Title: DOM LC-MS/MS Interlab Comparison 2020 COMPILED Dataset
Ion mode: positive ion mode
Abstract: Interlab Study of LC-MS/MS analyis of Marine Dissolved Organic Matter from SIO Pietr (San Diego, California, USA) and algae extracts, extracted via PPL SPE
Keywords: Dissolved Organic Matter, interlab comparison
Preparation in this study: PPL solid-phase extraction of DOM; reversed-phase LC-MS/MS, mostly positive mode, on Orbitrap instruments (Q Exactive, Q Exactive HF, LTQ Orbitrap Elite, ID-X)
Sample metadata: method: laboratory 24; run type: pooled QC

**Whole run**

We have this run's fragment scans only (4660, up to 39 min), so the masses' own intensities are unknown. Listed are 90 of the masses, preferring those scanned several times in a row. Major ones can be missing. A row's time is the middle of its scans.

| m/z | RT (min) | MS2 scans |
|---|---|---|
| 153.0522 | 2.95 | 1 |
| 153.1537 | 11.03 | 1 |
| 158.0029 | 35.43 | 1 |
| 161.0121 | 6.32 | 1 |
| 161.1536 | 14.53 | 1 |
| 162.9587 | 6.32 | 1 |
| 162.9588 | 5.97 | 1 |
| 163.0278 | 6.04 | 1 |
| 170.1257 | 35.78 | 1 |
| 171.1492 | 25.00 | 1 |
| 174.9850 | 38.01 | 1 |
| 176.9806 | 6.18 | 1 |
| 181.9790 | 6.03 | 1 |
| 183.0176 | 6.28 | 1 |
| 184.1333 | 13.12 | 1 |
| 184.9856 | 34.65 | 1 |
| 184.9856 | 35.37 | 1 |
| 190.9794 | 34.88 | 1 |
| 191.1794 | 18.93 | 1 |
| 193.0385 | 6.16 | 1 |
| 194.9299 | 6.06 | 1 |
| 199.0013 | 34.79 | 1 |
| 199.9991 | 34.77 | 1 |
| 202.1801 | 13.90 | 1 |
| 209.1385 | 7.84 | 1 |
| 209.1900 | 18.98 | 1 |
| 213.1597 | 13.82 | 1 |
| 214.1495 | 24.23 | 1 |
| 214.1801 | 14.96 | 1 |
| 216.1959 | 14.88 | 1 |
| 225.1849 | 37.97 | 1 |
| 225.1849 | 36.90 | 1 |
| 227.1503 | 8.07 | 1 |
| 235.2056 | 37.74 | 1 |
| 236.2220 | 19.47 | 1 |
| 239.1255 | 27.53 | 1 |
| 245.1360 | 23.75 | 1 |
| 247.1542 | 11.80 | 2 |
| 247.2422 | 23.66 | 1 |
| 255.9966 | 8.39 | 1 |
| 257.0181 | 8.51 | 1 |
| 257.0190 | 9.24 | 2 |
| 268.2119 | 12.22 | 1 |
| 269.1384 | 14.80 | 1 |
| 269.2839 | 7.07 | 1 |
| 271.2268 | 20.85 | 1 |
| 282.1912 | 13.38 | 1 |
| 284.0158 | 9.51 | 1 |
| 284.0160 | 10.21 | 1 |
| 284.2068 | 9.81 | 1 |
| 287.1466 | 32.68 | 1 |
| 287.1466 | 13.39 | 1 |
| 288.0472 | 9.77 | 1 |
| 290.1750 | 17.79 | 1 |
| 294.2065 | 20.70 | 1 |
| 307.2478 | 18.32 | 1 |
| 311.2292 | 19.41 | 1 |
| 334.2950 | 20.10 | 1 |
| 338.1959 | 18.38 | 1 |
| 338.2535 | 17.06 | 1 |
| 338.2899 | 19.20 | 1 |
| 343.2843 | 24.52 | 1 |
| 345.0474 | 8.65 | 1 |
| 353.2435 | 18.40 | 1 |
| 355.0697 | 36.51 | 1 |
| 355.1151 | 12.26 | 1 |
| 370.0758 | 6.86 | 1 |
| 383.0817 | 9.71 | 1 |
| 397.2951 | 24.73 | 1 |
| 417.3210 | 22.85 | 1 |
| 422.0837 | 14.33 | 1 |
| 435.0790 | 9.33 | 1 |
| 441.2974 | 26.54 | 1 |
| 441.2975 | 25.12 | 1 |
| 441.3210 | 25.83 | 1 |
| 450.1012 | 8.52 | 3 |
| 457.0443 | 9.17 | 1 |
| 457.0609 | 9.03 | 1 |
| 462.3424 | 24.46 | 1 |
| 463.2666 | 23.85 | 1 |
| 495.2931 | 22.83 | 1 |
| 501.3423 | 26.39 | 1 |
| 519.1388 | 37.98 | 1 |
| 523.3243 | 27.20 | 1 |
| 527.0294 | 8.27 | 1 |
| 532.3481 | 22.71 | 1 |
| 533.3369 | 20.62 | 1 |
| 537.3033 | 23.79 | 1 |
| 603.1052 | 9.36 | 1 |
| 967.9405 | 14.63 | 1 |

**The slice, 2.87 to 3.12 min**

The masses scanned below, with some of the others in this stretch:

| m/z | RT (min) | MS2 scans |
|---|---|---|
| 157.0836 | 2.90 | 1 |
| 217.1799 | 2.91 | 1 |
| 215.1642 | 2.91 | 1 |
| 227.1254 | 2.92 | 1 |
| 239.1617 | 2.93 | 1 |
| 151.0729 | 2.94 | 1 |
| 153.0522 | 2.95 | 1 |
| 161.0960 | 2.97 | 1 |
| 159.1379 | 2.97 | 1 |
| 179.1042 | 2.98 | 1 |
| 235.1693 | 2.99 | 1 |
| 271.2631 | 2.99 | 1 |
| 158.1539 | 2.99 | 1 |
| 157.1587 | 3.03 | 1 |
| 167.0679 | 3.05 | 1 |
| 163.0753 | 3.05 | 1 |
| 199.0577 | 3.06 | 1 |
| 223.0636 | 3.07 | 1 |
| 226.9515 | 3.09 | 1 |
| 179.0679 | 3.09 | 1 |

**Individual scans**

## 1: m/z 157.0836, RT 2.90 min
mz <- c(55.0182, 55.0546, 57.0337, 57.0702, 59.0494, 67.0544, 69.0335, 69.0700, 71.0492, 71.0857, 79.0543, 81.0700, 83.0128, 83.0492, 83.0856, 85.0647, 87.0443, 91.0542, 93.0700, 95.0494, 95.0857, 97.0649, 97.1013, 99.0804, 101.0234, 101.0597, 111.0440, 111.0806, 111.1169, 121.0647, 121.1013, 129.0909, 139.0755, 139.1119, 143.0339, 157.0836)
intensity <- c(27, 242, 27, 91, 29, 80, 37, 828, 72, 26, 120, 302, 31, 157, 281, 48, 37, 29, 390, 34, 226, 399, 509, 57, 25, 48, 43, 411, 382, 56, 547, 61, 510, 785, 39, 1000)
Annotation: C6H14NaO3+; most likely C6H14O3 as [M+Na]+. No structure assigned.

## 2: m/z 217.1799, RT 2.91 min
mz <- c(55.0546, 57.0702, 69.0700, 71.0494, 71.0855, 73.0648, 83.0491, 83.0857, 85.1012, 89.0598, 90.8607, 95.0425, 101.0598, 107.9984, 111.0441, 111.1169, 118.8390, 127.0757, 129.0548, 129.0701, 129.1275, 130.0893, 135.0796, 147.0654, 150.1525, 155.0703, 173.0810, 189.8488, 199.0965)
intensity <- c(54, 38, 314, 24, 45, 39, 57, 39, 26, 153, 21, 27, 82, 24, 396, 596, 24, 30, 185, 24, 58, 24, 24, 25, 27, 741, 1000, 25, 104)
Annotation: C12H25O3+; most likely C12H24O3 as [M+H]+. No structure assigned.

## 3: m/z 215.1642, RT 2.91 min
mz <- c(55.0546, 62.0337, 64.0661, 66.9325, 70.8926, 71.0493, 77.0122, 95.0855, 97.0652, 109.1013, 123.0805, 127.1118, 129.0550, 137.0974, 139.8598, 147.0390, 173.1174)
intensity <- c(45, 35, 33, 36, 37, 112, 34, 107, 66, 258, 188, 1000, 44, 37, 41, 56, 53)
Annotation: C12H23O3+; most likely C12H22O3 as [M+H]+. No structure assigned. Estimated probability 0.89.
Peak formulas, by exact mass:
- 55.0546: C4H7+
- 71.0493: C4H7O+
- 95.0855: C7H11+
- 97.0652: C6H9O+
- 109.1013: C8H13+
- 127.1118: C8H15O+ (loss of C4H8O2)
- 129.0550: C6H9O3+ (loss of C6H14)
- 173.1174: C9H17O3+ (loss of C3H6)

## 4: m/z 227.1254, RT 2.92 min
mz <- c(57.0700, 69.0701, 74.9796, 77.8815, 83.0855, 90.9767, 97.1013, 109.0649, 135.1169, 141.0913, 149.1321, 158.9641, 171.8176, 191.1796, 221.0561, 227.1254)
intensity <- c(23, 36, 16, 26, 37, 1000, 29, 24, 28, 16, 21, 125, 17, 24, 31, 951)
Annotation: Ion formula C10H20NaO4+; adduct and structure open. This ion alone may not settle the call. Much of the strong signal is not assigned to this ion.

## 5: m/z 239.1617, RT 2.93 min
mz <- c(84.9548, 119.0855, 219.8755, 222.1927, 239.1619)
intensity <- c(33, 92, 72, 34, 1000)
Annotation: Tentative composition C12H24NaO3+. This ion alone may not settle the call.

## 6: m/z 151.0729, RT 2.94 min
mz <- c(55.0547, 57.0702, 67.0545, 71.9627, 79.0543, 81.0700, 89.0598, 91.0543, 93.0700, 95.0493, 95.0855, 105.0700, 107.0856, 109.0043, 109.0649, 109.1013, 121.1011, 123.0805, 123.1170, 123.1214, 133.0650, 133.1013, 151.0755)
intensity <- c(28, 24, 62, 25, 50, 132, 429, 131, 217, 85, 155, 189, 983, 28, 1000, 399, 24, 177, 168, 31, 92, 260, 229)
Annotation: C9H11O2+; most likely C9H10O2 as [M+H]+. No structure assigned. Estimated probability 0.78.
Peak formulas, by exact mass:
- 67.0545: C5H7+ (loss of C4H4O2)
- 79.0543: C6H7+ (loss of C3H4O2)
- 81.0700: C6H9+ (loss of C3H2O2)
- 91.0543: C7H7+ (loss of C2H4O2)
- 93.0700: C7H9+ (loss of C2H2O2)
- 95.0493: C6H7O+ (loss of C3H4O)
- 95.0855: C7H11+ (loss of C2O2)
- 105.0700: C8H9+ (loss of CH2O2)
- 107.0856: C8H11+ (loss of CO2)
- 109.0649: C7H9O+ (loss of C2H2O)
- 123.0805: C8H11O+ (loss of CO)
- 133.0650: C9H9O+ (loss of H2O)
- 151.0755: C9H11O2+ (precursor)

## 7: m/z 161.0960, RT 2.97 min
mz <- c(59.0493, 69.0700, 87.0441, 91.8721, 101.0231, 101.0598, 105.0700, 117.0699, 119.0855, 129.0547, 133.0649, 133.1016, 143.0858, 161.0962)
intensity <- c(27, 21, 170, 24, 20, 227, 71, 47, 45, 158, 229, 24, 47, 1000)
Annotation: Ion formula C11H13O+; adduct and structure open.

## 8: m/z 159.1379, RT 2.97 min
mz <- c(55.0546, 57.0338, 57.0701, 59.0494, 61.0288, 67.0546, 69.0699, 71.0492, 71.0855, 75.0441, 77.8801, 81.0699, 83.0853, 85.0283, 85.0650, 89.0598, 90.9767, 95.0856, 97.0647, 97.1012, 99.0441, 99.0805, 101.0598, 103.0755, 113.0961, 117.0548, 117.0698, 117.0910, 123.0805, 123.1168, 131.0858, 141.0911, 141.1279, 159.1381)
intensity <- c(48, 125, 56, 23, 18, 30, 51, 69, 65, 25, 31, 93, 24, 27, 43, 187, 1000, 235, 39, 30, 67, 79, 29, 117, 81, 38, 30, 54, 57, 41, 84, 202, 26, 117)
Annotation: C9H19O2+; most likely C9H18O2 as [M+H]+. No structure assigned.

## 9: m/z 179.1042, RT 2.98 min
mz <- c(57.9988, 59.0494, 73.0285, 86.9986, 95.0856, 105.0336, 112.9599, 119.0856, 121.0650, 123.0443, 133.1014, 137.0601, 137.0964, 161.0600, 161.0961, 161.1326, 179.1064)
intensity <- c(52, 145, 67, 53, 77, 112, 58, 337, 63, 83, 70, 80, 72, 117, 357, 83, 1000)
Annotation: By mass alone: 137.0964 C9H13O+, 121.0650 C8H9O+, 95.0856 C7H11+, 73.0285 C3H5O2+, 59.0494 C3H7O+.

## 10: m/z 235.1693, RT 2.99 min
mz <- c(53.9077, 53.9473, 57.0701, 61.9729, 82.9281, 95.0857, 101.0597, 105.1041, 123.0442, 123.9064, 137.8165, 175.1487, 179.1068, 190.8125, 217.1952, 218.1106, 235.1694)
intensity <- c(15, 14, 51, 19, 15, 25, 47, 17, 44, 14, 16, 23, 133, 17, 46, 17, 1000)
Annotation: Tentative composition C15H23O2+. A better scan would help confirm this. Estimated probability 0.86.
Chance of each structure for C15H22O2 [M+H]+:
- 3,5-Di-tert-butylsalicylaldehyde, CC(C)(C)c1cc(C=O)c(O)c(C(C)(C)C)c1, p=0.11
- 3,5-Ditert-butyl-4-hydroxybenzaldehyde, CC(C)(C)c1cc(C=O)cc(C(C)(C)C)c1O, p=0.05
- methyl 4-(2,3-dimethylpentan-2-yl)benzoate, CCC(C)C(C)(C)c1ccc(C(=O)OC)cc1, p=0.03
- other, p=0.81
Peak formulas, by exact mass:
- 57.0701: C4H9+
- 95.0857: C7H11+
- 101.0597: C5H9O2+
- 123.0442: C7H7O2+
- 175.1487: C13H19+ (loss of C2H4O2)
- 179.1068: C11H15O2+ (loss of C4H8)
- 235.1694: C15H23O2+ (precursor)

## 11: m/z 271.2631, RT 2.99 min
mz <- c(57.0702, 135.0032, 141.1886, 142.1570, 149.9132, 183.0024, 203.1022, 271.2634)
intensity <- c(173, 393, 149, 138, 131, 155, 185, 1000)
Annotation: Tentative composition C17H35O2+. A better scan would help confirm this.

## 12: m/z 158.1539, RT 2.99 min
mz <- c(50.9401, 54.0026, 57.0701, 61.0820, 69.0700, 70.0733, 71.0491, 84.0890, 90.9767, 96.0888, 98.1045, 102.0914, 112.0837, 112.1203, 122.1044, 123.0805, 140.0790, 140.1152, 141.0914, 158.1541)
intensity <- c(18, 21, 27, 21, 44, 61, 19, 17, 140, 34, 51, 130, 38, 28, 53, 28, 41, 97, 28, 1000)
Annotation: Tentative composition C9H20NO+.

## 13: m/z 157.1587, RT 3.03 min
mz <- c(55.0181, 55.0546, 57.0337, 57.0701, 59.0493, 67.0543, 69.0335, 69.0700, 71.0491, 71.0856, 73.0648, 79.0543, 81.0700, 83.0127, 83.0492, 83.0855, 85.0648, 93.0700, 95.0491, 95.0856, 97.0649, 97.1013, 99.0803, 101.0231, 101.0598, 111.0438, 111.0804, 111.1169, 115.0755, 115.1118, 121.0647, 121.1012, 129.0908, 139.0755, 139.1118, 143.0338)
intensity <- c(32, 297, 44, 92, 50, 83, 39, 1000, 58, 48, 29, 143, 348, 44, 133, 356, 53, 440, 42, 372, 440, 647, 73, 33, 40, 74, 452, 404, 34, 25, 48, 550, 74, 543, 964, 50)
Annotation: C10H21O+; most likely C10H20O as [M+H]+. No structure assigned.

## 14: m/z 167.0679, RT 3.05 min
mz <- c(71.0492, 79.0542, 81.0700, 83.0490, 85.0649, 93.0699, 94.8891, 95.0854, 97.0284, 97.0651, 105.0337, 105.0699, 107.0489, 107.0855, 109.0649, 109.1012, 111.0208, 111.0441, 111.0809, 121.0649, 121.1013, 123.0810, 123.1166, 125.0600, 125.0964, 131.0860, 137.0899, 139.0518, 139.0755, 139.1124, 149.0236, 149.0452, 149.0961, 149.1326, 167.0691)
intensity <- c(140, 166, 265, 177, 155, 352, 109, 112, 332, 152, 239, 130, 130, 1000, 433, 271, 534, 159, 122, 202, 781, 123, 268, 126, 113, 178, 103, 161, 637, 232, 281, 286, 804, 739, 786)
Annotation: By mass alone: 125.0600 C7H9O2+, 111.0809 C7H11O+, 111.0441 C6H7O2+, 97.0651 C6H9O+, 97.0284 C5H5O2+, 95.0854 C7H11+, 85.0649 C5H9O+, 83.0490 C5H7O+, 81.0700 C6H9+, 71.0492 C4H7O+.

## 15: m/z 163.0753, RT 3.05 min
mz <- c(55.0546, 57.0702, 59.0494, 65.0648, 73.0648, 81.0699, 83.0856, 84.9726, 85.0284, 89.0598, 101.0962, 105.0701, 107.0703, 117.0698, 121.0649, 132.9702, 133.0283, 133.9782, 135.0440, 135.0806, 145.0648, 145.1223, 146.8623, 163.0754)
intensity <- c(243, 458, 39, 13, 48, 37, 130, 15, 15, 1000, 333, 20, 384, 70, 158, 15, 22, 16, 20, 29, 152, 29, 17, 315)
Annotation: Ion formula C10H11O2+; adduct and structure open.

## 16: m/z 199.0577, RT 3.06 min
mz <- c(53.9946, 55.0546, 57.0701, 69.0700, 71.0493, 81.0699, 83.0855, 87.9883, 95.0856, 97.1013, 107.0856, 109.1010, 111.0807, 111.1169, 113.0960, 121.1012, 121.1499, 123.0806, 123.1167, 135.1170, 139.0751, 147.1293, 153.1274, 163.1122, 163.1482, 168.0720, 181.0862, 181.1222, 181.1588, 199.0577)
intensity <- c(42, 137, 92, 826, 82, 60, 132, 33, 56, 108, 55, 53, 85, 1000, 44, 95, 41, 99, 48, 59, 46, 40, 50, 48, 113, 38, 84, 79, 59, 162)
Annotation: Tentative composition C7H12NaO5+.

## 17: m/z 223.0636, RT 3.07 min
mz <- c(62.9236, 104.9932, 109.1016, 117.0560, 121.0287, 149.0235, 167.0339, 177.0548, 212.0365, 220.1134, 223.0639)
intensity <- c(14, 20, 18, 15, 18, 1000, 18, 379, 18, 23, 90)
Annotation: Likely calcium adduct ion: CaC10H15O3+. Estimated probability 0.57.

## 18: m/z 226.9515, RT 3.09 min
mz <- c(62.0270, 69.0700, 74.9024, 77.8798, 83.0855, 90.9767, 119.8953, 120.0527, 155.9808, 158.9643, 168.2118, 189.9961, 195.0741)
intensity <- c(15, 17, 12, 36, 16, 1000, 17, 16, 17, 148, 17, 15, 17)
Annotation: Reads as salt cluster ion. Estimated probability 0.97.

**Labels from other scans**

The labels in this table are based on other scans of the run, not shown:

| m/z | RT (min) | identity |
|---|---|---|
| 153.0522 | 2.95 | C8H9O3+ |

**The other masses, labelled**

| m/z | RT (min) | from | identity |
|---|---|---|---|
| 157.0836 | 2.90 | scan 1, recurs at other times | probably C6H14O3 [M+Na]+ (perhaps background, or a peak's tail) |
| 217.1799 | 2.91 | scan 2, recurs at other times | probably C12H24O3 [M+H]+ (perhaps background, or a peak's tail) |
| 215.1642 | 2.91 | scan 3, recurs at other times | probably C12H22O3 [M+H]+ (perhaps background, or a peak's tail) |
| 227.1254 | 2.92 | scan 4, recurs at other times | probably C10H20NaO4+ (the spectrum may be mixed) (perhaps background, or a peak's tail) |
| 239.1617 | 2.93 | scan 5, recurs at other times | tentatively C12H24NaO3+ (perhaps background, or a peak's tail) |
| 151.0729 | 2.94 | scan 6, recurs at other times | probably C9H10O2 [M+H]+ (perhaps background, or a peak's tail) |
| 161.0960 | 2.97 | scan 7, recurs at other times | probably C11H13O+ (perhaps background, or a peak's tail) |
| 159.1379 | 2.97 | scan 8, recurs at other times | probably C9H18O2 [M+H]+ (perhaps background, or a peak's tail) |
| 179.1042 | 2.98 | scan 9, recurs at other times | not assigned (perhaps background, or a peak's tail) |
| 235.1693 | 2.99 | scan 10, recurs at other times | tentatively C15H23O2+ (perhaps background, or a peak's tail) |
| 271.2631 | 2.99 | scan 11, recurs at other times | tentatively C17H35O2+ (perhaps background, or a peak's tail) |
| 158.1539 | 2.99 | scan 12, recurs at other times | tentatively C9H20NO+ (perhaps background, or a peak's tail) |
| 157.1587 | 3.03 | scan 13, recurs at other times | probably C10H20O [M+H]+ (perhaps background, or a peak's tail) |
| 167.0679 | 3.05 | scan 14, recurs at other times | not assigned (perhaps background, or a peak's tail) |
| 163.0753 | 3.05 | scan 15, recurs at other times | probably C10H11O2+ (perhaps background, or a peak's tail) |
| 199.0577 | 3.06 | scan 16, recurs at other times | tentatively C7H12NaO5+ (perhaps background, or a peak's tail) |
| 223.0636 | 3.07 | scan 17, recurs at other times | probably a calcium adduct ion (perhaps background, or a peak's tail) |
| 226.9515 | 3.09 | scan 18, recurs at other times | probably a salt cluster ion (perhaps background, or a peak's tail) |
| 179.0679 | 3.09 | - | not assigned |